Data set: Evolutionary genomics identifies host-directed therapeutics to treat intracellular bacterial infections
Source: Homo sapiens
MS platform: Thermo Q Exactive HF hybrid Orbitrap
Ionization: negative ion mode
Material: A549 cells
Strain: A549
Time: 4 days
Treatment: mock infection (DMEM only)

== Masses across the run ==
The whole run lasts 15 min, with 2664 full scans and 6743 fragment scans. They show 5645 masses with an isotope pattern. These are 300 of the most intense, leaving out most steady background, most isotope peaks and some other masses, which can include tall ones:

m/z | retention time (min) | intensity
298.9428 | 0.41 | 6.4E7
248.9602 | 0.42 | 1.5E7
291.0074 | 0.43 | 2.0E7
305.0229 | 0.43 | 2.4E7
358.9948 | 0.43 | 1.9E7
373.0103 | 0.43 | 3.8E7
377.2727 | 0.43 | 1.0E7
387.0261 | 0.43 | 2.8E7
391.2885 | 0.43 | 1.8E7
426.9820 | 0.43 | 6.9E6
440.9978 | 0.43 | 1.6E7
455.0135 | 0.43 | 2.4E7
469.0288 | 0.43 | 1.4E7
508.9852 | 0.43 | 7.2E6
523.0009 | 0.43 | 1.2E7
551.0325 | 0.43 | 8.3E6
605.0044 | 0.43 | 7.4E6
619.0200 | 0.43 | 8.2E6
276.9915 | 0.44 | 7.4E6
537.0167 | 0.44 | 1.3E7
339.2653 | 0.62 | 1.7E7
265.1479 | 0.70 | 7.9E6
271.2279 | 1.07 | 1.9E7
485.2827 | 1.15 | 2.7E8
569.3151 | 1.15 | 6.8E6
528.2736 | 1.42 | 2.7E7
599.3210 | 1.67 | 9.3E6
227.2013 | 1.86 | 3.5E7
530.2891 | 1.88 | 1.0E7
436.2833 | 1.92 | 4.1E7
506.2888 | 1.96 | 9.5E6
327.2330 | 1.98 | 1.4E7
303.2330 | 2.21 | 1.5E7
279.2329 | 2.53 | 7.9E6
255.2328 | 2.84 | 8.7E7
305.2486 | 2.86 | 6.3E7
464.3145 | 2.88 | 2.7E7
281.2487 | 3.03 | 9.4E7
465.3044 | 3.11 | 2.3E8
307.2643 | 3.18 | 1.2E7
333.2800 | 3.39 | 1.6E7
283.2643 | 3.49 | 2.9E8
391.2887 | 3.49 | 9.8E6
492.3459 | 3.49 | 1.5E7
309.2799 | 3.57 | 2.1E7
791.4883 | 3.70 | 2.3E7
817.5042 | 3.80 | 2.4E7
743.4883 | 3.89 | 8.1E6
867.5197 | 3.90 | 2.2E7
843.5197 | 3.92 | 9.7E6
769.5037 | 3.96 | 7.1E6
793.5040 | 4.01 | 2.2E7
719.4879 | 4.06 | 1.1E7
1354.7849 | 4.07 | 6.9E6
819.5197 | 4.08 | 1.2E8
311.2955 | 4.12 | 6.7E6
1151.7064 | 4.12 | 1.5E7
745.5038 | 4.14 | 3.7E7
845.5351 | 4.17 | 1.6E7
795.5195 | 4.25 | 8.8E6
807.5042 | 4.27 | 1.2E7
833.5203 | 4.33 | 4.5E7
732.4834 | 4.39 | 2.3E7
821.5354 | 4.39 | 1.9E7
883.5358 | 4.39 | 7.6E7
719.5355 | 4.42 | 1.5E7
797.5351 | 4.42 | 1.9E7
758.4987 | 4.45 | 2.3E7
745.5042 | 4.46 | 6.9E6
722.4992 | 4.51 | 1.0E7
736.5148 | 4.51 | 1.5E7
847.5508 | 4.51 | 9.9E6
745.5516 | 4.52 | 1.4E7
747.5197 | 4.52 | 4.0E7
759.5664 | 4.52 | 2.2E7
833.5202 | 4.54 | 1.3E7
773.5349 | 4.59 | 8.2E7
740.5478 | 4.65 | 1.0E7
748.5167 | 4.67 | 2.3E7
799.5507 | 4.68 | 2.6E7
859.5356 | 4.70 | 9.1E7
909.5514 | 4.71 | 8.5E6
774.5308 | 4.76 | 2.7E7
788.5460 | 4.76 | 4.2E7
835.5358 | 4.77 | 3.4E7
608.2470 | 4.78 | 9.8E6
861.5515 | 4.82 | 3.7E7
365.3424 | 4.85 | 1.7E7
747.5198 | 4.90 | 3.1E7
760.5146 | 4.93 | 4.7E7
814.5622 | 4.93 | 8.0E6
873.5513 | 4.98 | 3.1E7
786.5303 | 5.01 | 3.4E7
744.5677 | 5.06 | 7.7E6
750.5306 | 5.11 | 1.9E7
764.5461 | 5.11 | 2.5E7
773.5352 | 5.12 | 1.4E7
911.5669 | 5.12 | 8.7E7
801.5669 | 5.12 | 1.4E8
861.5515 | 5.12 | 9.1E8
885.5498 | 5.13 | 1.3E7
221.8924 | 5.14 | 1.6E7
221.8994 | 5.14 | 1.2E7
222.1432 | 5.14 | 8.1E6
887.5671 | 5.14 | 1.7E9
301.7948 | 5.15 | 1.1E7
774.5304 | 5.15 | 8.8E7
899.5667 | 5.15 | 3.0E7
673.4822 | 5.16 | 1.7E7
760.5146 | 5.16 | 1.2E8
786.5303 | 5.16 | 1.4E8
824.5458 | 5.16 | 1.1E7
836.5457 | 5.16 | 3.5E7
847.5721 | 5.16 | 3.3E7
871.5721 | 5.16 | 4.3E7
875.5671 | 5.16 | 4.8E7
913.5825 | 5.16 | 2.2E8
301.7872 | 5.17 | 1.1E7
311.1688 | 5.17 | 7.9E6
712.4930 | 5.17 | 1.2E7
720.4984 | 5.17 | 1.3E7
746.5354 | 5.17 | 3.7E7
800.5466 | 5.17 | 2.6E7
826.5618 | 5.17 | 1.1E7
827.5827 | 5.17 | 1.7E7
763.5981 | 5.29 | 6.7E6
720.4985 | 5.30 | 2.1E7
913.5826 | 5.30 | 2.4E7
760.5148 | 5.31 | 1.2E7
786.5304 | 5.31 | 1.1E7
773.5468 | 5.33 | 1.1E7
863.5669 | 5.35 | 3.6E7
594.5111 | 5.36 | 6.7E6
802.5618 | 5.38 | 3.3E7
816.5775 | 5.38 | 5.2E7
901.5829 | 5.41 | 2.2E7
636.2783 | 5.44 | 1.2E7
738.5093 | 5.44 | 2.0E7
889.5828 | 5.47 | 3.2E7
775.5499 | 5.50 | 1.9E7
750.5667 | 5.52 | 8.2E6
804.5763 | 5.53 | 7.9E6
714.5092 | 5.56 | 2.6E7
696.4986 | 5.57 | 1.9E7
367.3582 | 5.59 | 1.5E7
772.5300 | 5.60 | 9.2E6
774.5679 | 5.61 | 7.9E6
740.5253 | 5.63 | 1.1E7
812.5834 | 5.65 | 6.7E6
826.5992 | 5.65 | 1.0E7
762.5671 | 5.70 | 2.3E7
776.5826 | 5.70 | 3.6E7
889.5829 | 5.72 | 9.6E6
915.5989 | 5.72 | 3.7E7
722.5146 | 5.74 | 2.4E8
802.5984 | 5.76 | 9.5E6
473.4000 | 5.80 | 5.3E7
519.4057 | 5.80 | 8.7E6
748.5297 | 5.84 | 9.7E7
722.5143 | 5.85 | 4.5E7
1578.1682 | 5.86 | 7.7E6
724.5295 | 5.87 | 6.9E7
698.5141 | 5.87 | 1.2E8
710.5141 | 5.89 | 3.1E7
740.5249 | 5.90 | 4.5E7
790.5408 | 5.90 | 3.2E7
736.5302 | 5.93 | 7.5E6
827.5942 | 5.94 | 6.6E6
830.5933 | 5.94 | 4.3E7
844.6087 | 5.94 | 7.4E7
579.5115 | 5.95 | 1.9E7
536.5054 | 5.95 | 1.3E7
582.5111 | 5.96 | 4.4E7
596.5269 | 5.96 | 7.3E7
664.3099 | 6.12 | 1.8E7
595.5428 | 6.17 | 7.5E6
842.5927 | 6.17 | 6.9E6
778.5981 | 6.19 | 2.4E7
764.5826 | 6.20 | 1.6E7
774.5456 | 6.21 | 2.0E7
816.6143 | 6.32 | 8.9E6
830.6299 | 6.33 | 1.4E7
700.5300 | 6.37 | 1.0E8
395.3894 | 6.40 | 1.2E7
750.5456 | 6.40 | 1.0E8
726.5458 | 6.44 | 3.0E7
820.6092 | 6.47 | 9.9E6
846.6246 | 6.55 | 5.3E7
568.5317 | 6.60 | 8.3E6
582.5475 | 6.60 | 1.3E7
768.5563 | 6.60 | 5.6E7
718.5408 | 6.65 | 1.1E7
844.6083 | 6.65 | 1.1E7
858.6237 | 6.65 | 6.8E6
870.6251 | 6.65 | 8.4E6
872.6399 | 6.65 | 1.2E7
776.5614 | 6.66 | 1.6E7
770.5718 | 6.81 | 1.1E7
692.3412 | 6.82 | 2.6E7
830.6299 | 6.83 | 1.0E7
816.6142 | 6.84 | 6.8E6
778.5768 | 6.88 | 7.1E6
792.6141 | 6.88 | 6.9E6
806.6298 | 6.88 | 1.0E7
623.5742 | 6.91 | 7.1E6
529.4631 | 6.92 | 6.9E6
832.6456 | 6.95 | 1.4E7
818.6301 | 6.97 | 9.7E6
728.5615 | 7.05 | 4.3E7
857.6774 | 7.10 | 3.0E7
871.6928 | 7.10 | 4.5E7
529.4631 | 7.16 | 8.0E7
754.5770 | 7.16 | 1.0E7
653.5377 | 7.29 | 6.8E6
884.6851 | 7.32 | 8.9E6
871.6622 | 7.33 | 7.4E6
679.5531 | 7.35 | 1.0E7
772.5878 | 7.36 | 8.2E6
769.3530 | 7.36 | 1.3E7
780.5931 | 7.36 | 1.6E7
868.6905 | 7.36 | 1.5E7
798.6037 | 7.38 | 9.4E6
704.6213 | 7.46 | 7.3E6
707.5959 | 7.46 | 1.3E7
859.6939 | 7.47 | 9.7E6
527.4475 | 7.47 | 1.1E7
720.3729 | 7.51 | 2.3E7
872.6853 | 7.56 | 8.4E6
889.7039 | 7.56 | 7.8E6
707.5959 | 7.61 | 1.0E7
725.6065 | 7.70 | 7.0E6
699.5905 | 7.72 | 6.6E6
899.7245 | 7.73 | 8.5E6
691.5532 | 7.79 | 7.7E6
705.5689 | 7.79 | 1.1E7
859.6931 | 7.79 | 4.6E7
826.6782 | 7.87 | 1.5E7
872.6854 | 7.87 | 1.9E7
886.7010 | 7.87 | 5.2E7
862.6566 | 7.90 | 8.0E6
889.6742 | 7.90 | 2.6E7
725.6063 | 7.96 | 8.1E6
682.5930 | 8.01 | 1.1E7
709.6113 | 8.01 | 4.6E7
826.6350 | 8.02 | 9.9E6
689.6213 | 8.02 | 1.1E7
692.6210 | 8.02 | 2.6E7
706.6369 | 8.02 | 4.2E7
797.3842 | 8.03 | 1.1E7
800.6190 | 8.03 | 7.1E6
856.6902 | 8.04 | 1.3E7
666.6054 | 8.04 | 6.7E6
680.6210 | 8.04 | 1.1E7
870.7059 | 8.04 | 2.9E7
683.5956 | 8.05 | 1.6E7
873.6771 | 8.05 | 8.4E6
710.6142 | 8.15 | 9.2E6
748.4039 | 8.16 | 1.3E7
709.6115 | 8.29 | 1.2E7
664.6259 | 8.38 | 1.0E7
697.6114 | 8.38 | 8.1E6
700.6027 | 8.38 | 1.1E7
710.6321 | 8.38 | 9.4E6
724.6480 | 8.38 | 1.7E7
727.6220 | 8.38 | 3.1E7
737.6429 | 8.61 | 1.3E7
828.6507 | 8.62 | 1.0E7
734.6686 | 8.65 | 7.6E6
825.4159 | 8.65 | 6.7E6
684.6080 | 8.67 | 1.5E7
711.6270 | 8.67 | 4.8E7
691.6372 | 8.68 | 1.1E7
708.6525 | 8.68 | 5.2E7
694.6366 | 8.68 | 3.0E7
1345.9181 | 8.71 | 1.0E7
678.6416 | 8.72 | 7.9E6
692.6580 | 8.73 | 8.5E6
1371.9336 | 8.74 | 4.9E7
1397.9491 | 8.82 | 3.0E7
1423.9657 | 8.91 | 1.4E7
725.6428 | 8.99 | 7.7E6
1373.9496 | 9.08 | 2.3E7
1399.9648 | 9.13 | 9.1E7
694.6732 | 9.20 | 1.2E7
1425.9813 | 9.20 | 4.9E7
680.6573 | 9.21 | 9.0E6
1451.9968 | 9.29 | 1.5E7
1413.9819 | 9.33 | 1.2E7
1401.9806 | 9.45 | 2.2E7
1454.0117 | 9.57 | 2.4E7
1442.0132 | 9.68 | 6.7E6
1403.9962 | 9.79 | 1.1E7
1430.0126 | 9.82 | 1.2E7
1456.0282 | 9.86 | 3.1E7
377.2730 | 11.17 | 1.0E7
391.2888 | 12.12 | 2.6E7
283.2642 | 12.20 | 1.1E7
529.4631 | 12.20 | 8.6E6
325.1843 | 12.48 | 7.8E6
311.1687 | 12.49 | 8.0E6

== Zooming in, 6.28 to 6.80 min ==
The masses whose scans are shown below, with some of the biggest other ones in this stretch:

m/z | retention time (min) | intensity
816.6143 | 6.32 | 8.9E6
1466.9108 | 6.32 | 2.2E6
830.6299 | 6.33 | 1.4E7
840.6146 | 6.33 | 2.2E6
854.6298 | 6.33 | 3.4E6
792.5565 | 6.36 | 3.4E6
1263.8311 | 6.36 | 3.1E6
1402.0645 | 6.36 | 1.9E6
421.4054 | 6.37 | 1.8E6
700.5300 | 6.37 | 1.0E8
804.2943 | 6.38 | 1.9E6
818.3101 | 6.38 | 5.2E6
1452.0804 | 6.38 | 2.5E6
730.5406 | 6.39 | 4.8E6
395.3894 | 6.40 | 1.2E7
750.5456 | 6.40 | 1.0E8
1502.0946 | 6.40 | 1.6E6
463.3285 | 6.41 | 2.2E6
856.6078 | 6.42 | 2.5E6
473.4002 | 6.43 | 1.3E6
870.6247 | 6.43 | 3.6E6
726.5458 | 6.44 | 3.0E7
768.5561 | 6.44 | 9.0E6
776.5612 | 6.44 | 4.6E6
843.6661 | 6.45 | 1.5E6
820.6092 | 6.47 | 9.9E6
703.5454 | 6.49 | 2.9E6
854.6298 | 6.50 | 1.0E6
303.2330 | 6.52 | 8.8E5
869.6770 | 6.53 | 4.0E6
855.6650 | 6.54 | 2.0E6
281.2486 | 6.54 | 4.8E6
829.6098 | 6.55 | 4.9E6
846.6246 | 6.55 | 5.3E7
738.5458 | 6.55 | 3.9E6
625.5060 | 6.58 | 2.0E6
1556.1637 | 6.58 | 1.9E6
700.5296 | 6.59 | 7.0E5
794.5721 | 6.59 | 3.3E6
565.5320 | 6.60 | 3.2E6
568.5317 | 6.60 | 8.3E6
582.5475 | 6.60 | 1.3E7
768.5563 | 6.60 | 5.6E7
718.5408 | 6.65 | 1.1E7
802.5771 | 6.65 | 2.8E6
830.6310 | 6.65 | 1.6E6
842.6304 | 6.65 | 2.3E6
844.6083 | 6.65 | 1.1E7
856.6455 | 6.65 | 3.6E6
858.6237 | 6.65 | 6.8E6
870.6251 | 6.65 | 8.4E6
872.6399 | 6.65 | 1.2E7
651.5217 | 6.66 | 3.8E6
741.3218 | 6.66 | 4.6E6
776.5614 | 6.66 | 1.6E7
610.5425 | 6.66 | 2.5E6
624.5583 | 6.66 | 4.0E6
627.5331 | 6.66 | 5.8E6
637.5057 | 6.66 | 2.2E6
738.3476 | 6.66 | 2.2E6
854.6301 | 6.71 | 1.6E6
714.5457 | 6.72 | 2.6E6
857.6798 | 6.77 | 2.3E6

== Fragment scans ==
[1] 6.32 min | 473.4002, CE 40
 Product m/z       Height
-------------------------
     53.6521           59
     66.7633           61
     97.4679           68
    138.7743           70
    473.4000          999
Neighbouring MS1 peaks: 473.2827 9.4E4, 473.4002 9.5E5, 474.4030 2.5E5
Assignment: Tentative composition C31H53O3-. This scan alone may not settle the call.

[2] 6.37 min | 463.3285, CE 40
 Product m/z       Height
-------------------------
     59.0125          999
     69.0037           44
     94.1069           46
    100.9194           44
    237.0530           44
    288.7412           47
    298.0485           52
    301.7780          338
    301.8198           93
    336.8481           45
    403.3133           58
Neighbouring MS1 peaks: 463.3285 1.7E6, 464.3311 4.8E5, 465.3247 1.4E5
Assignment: Tentative composition C24H47O8-. This scan alone may not settle the call.

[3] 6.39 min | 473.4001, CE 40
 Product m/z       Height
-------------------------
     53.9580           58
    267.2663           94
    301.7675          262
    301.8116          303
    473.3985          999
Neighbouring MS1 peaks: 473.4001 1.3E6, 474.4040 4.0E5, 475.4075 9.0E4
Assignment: Tentative composition C31H53O3-. This scan alone may not settle the call.

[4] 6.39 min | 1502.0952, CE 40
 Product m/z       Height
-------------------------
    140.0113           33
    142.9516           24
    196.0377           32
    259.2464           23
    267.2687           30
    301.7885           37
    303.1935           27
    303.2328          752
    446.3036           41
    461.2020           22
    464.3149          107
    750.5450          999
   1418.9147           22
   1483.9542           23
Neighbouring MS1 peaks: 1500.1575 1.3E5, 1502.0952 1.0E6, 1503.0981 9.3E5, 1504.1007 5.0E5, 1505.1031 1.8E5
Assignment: Tentative composition C86H155N2O14P2-. Another ion of the same compound would help confirm this. Some main peaks are unassigned, so the spectrum may be mixed.

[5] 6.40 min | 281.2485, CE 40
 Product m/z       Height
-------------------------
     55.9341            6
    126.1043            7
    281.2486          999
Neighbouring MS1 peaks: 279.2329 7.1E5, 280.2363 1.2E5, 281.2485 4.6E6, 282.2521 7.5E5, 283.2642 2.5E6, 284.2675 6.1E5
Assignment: Tentative composition C18H33O2-. This scan alone may not settle the call.

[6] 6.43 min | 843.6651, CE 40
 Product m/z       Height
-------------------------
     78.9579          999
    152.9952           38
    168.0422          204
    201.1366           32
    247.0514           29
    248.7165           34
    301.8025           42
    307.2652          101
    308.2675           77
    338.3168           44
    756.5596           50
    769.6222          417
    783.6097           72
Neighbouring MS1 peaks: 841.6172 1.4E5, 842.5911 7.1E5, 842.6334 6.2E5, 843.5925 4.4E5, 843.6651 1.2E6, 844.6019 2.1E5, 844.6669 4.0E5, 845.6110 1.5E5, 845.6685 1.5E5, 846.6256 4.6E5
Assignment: Tentative composition C47H92N2O8P-.

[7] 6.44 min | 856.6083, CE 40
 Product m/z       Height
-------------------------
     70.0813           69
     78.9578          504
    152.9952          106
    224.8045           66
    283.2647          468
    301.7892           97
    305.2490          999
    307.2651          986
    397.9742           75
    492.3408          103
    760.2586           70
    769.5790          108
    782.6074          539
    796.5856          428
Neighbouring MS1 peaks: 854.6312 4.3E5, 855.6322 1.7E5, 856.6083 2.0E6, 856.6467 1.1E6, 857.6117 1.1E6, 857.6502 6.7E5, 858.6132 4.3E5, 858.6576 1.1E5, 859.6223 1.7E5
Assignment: Fragments are those of a phosphatidylcholine. Mass fits PC 18:0_20:3, C46H86NO8P, as [M+HCOO]-. Chain lengths come from the fragments; sn-positions and double-bond positions are open.
Peaks: 152.9952 C3H6O5P- | 283.2647 C18H35O2- | 305.2490 C20H33O2- | 782.6074 C45H85NO7P- | 796.5856 C45H83NO8P-

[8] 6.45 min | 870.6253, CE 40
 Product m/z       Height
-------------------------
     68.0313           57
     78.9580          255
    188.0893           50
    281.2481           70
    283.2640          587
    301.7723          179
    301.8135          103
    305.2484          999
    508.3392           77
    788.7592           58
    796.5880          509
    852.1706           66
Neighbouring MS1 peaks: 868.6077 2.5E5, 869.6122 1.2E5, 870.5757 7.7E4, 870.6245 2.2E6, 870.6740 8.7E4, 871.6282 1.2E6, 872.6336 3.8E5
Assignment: Comes out with scan 7, and together they fit one molecule, C46H86NO8P, as [M+HCOO]- there and [M+CH3COO]- here. PC 18:0_20:3, C46H86NO8P, [M+CH3COO]-; phosphatidylcholine by its class-specific fragments.
Peaks: 78.9580 O3P- | 281.2481 C18H33O2- | 283.2640 C18H35O2- | 305.2484 C20H33O2- | 508.3392 C25H51NO7P-

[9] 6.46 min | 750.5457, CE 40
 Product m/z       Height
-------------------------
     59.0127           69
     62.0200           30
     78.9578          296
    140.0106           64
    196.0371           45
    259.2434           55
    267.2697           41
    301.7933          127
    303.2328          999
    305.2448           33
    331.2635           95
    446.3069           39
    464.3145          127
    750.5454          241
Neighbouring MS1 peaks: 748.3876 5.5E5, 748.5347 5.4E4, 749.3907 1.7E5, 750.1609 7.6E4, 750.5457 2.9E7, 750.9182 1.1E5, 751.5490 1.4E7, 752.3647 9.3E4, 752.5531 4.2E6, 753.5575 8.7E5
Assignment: Ion C43H77NO7P-, likely [M-H]- of C43H78NO7P; structure open. Class: Glycerophospholipids.
Peaks: 140.0106 C2H7NO4P- | 196.0371 C5H11NO5P- | 259.2434 C19H31- | 267.2697 C18H35O- | 303.2328 C20H31O2- | 331.2635 C22H35O2- | 464.3145 C23H47NO6P- | 750.5454 precursor

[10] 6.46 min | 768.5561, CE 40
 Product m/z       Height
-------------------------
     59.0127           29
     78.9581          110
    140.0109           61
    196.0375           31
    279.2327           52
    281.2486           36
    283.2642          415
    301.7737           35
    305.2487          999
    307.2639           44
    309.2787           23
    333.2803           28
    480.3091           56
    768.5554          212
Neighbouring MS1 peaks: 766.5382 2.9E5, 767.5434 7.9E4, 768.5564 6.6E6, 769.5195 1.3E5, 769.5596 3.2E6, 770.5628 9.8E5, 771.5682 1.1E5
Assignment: phosphatidylethanolamine; PE 18:0_20:3; C43H80NO8P; [M-H]-.
Peaks: 78.9581 O3P- | 140.0109 C2H7NO4P- | 279.2327 C18H31O2- | 283.2642 C18H35O2- | 305.2487 C20H33O2- | 307.2639 C20H35O2- | 480.3091 C23H47NO7P- | 768.5554 precursor

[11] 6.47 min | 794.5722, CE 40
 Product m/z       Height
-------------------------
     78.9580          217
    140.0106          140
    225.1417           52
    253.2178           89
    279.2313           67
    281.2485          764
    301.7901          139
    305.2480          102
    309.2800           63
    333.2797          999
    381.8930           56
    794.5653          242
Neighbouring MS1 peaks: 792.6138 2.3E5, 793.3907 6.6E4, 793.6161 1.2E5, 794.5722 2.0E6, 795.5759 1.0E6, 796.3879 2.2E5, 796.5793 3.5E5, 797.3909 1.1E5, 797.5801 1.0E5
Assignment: [M-H]- of PE 18:1_22:3, C45H82NO8P (rule-based lipid annotation).
Peaks: 78.9580 O3P- | 140.0106 C6H4O4-• | 253.2178 C16H29O2- | 281.2485 C18H33O2- | 305.2480 C20H33O2- | 309.2800 C20H37O2- | 333.2797 C22H37O2- | 794.5653 precursor

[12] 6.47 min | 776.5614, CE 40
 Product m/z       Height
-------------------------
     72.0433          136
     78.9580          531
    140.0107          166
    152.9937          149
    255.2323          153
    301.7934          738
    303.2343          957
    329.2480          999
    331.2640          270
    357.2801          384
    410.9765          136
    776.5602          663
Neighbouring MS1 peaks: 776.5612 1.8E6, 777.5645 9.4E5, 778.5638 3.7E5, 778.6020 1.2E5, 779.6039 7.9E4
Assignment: [M-H]- of PE O-40:6, C45H80NO7P.
Peaks: 78.9580 O3P- | 140.0107 C2H7NO4P- | 255.2323 C16H31O2- | 329.2480 C22H33O2- | 331.2640 C22H35O2- | 357.2801 C24H37O2- | 776.5602 precursor

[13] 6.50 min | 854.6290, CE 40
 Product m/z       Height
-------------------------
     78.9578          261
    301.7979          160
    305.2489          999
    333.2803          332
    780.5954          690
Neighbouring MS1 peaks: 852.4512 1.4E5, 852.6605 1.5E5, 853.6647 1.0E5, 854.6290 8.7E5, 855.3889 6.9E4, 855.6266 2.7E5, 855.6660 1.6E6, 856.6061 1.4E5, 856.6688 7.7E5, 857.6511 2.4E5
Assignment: Ion C48H89NO9P-, likely [M+CH3COO]- of C46H86NO7P; structure open. Class: Glycerophospholipids.
Peaks: 305.2489 C20H33O2- | 333.2803 C22H37O2-

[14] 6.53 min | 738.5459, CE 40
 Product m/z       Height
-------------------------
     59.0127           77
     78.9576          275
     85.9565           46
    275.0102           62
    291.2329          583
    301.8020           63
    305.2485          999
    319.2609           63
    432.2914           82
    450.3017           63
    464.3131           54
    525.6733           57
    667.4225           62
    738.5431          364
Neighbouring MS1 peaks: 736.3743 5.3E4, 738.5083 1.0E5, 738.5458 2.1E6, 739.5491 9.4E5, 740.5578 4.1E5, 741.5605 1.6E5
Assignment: A weak lead: PC O-34:4, C42H78NO7P, [M-H]-. This scan alone may not settle the call.
Peaks: 291.2329 C19H31O2- | 305.2485 C20H33O2- | 464.3131 C23H47NO6P- | 738.5431 precursor

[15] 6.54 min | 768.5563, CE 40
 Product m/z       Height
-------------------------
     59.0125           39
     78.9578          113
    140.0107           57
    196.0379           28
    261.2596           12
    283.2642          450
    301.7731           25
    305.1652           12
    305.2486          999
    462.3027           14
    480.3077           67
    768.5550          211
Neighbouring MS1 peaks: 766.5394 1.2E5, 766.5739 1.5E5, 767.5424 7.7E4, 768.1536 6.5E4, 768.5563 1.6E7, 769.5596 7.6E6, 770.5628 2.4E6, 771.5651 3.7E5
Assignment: Lipid: PE 18:0_20:3 (C43H80NO8P, [M-H]-).
Peaks: 140.0107 C2H7NO4P- | 283.2642 C18H35O2- | 305.2486 C20H33O2- | 480.3077 C23H47NO7P- | 768.5550 precursor

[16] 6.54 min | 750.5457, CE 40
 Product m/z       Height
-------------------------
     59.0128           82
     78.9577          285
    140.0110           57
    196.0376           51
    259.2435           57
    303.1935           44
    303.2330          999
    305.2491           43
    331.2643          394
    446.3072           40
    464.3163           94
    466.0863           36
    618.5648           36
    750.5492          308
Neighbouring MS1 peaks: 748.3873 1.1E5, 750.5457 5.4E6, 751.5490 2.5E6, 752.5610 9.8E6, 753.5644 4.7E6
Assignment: Ion C43H77NO7P-, likely [M-H]- of C43H78NO7P; structure open. Class: Glycerophospholipids.
Peaks: 59.0128 C2H3O2- | 140.0110 C2H7NO4P- | 196.0376 C5H11NO5P- | 259.2435 C19H31- | 303.2330 C20H31O2- | 305.2491 C20H33O2- | 331.2643 C22H35O2- | 750.5492 precursor

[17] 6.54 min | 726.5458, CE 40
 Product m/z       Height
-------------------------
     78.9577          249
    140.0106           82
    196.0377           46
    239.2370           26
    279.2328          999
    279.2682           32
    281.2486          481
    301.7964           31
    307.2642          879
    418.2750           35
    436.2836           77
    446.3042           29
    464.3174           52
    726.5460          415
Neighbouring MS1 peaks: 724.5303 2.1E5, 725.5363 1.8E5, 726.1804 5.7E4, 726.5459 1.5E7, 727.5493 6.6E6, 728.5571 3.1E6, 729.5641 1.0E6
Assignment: Ion C41H77NO7P-, likely [M-H]- of C41H78NO7P; structure open.
Peaks: 140.0106 C2H7NO4P- | 196.0377 C5H11NO5P- | 279.2328 C18H31O2- | 281.2486 C18H33O2- | 307.2642 C20H35O2- | 436.2836 C21H43NO6P- | 726.5460 precursor

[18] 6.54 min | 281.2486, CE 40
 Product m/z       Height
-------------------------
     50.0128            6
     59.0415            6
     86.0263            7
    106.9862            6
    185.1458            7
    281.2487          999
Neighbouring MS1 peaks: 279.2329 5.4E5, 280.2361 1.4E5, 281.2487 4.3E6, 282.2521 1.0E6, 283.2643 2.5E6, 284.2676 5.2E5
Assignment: Tentative composition C18H33O2-. This scan alone may not settle the call.

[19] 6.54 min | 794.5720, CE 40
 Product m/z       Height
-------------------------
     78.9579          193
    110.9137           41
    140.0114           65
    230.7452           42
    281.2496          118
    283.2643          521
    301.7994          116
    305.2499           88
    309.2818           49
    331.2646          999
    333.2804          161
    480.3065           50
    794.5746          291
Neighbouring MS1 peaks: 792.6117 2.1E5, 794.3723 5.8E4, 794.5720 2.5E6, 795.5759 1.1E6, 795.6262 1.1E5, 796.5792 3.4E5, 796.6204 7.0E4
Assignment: phosphatidylethanolamine; PE 18:0_22:4; C45H82NO8P; [M-H]-.
Peaks: 140.0114 C2H7NO4P- | 283.2643 C18H35O2- | 331.2646 C22H35O2- | 333.2804 C22H37O2- | 794.5746 precursor

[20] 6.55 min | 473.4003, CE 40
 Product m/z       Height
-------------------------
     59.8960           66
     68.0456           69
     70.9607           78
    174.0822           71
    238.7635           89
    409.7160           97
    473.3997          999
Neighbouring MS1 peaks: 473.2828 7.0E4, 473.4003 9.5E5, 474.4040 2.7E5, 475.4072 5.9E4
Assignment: Tentative composition C31H53O3-. This scan alone may not settle the call.

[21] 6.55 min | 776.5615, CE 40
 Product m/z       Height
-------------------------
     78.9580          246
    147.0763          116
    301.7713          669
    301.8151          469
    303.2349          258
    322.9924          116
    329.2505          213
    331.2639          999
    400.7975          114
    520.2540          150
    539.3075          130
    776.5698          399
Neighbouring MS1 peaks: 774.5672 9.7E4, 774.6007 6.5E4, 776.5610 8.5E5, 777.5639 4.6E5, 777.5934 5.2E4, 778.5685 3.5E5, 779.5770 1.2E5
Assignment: A weak lead: PE O-40:6, C45H80NO7P, [M-H]-.

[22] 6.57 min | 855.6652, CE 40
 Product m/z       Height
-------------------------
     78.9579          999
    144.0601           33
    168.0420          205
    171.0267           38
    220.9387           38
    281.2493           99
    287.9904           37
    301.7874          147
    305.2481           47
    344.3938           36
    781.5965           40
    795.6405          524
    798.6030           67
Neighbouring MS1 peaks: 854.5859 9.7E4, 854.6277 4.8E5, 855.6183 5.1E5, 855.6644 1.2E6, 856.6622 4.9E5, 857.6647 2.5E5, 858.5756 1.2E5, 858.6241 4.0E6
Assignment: [M+HCOO]- of SM 42:3;O2, C47H91N2O6P.
Peaks: 78.9579 O3P- | 168.0420 C4H11NO4P- | 305.2481 C20H33O2-

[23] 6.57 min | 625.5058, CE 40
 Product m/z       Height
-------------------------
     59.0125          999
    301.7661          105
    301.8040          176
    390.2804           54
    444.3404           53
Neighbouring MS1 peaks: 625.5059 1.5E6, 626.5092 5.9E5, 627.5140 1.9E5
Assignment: Tentative composition C37H69O7-. This scan alone may not settle the call.

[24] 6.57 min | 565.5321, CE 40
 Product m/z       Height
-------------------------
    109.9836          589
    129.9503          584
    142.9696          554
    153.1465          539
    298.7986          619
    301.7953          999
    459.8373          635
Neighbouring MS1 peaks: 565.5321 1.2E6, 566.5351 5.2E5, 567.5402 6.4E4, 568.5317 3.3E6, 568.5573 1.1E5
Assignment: Reads as inorganic or metal-containing ion.

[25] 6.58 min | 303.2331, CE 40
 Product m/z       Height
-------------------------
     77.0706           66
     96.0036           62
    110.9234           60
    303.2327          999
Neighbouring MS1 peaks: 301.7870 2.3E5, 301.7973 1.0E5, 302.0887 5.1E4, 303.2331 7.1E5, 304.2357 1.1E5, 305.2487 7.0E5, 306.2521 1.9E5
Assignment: Ion formula C20H31O2-; adduct and structure open. This scan alone may not settle the call.

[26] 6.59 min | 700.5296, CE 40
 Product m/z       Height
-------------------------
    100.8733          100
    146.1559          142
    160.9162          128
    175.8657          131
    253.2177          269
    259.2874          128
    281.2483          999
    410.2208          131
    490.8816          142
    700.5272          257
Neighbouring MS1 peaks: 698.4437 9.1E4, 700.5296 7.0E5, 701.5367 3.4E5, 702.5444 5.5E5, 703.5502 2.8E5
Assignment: Ion C39H75NO7P-, likely [M-H]- of C39H76NO7P; structure open. Class: Glycerophospholipids.
Peaks: 253.2177 C16H29O2- | 281.2483 C18H33O2- | 700.5272 precursor

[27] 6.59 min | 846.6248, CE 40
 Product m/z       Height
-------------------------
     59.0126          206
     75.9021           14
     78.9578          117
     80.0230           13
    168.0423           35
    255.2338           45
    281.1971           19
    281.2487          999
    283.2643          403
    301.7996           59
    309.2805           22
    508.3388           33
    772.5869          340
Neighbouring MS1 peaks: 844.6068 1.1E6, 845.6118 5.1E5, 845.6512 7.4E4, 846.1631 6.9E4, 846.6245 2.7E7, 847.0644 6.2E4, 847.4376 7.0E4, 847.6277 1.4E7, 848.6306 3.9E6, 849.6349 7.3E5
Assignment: Fragments are those of a phosphatidylcholine. Mass fits PC 18:0_18:1, C44H86NO8P, as [M+CH3COO]-. Double-bond positions are not determined.
Peaks: 281.2487 C18H33O2- | 283.2643 C18H35O2- | 772.5869 C43H83NO8P-

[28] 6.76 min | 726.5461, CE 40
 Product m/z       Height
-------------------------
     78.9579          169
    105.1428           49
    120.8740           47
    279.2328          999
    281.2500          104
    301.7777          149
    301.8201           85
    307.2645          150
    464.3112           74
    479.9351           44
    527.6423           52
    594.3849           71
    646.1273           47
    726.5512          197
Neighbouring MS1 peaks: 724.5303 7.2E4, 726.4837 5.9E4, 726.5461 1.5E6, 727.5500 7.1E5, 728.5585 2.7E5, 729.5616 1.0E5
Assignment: Ion C41H77NO7P-, likely [M-H]- of C41H78NO7P; structure open. Class: Glycerophospholipids. This scan alone may not settle the call.
Peaks: 279.2328 C18H31O2- | 307.2645 C20H35O2- | 726.5512 precursor

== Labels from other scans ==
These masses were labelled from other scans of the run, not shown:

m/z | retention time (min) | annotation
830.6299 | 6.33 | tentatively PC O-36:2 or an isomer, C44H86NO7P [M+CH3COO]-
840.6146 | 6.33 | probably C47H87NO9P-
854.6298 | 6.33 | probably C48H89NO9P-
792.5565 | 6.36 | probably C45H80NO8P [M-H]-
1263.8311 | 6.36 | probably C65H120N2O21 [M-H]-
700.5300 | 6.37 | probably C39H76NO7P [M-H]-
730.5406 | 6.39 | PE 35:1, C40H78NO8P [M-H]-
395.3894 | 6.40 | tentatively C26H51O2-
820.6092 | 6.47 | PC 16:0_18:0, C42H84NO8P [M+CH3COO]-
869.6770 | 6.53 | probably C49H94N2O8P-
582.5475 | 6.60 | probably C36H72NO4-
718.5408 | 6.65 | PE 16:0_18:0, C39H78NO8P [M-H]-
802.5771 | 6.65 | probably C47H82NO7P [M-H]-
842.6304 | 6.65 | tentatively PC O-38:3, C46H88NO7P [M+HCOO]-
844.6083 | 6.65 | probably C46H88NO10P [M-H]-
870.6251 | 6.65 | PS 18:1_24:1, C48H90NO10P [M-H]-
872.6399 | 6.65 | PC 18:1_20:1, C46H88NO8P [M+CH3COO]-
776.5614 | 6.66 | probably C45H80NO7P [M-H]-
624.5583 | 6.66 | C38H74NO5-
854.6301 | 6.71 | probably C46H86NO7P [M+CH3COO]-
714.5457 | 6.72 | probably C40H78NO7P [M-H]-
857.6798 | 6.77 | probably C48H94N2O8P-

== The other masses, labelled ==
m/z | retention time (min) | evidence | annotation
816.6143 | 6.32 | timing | probably [M+HCOO]- of the molecule that gives 830.6299 (tentatively PC O-36:2 or an isomer)
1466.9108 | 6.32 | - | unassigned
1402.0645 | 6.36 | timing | probably [2M-H]- of the molecule that gives 700.5300 (C39H76NO7P)
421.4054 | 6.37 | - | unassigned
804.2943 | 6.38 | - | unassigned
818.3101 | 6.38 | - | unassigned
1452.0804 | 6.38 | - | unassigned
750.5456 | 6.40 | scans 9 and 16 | probably C43H78NO7P [M-H]-
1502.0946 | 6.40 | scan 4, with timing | probably [2M-H]- of the molecule that gives 750.5456 (C43H78NO7P)
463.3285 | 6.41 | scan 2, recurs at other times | tentatively C24H47O8- (perhaps background, or a peak's tail)
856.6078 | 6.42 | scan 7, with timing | probably [M+HCOO]- of the molecule that gives 870.6247 (PC 18:0_20:3)
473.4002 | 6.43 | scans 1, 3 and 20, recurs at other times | tentatively C31H53O3- (perhaps background, or a peak's tail)
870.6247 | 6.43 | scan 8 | PC 18:0_20:3, C46H86NO8P [M+CH3COO]-
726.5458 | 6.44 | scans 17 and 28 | probably C41H78NO7P [M-H]-
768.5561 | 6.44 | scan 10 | PE 18:0_20:3, C43H80NO8P [M-H]-
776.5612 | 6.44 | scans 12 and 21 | PE O-40:6, C45H80NO7P [M-H]-
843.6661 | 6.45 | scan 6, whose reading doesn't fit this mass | unassigned
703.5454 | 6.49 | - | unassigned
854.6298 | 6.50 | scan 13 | probably C46H86NO7P [M+CH3COO]-
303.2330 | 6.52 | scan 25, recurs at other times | probably C20H31O2- (perhaps background, or a peak's tail)
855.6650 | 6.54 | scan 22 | SM 42:3;O2, C47H91N2O6P [M+HCOO]-
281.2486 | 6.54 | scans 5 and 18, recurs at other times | tentatively C18H33O2- (perhaps background, or a peak's tail)
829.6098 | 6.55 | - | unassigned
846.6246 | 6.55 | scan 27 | PC 18:0_18:1, C44H86NO8P [M+CH3COO]-
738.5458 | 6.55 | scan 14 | tentatively PC O-34:4, C42H78NO7P [M-H]-
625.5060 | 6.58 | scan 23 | tentatively C37H69O7-
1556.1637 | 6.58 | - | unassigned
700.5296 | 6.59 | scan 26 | probably C39H76NO7P [M-H]-
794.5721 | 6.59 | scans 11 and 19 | PE 18:1_22:3, C45H82NO8P [M-H]-
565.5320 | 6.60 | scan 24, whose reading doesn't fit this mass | unassigned
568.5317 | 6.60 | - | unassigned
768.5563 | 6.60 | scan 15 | PE 18:0_20:3, C43H80NO8P [M-H]-
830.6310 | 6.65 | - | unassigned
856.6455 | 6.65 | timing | probably [M+CH3COO]- of the molecule that gives 842.6304 (tentatively PC O-38:3)
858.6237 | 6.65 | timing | probably [M+HCOO]- of the molecule that gives 872.6399 (PC 18:1_20:1)
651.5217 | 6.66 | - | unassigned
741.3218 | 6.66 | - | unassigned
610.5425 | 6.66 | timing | probably [M+HCOO]- of the molecule that gives 624.5583 (C36H71NO3)
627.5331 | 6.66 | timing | probably [M+NO3]- of the molecule that gives 624.5583 (C36H71NO3)
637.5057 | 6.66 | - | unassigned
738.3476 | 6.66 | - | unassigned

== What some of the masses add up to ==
- At 6.33 min, 2 masses probably come from one molecule, tentatively PC O-36:2 or an isomer (C44H86NO7P): 830.6299 [M+CH3COO]- and 816.6143 [M+HCOO]-.
- At 6.37 min, 2 masses probably come from one molecule, C39H76NO7P: 700.5300 [M-H]- and 1402.0645 [2M-H]-.
- At 6.40 min, 2 masses probably come from one molecule, C43H78NO7P: 750.5456 [M-H]- and 1502.0946 [2M-H]-.
- At 6.43 min, 2 masses probably come from one molecule, PC 18:0_20:3 (C46H86NO8P): 870.6247 [M+CH3COO]- and 856.6078 [M+HCOO]-.
- At 6.65 min, 2 masses probably come from one molecule, PC 18:1_20:1 (C46H88NO8P): 872.6399 [M+CH3COO]- and 858.6237 [M+HCOO]-.
- At 6.65 min, 2 masses probably come from one molecule, tentatively PC O-38:3 (C46H88NO7P): 842.6304 [M+HCOO]- and 856.6455 [M+CH3COO]-.
- At 6.66 min, 3 masses probably come from one molecule, C36H71NO3: 624.5583 [M+CH3COO]-, 610.5425 [M+HCOO]- and 627.5331 [M+NO3]-.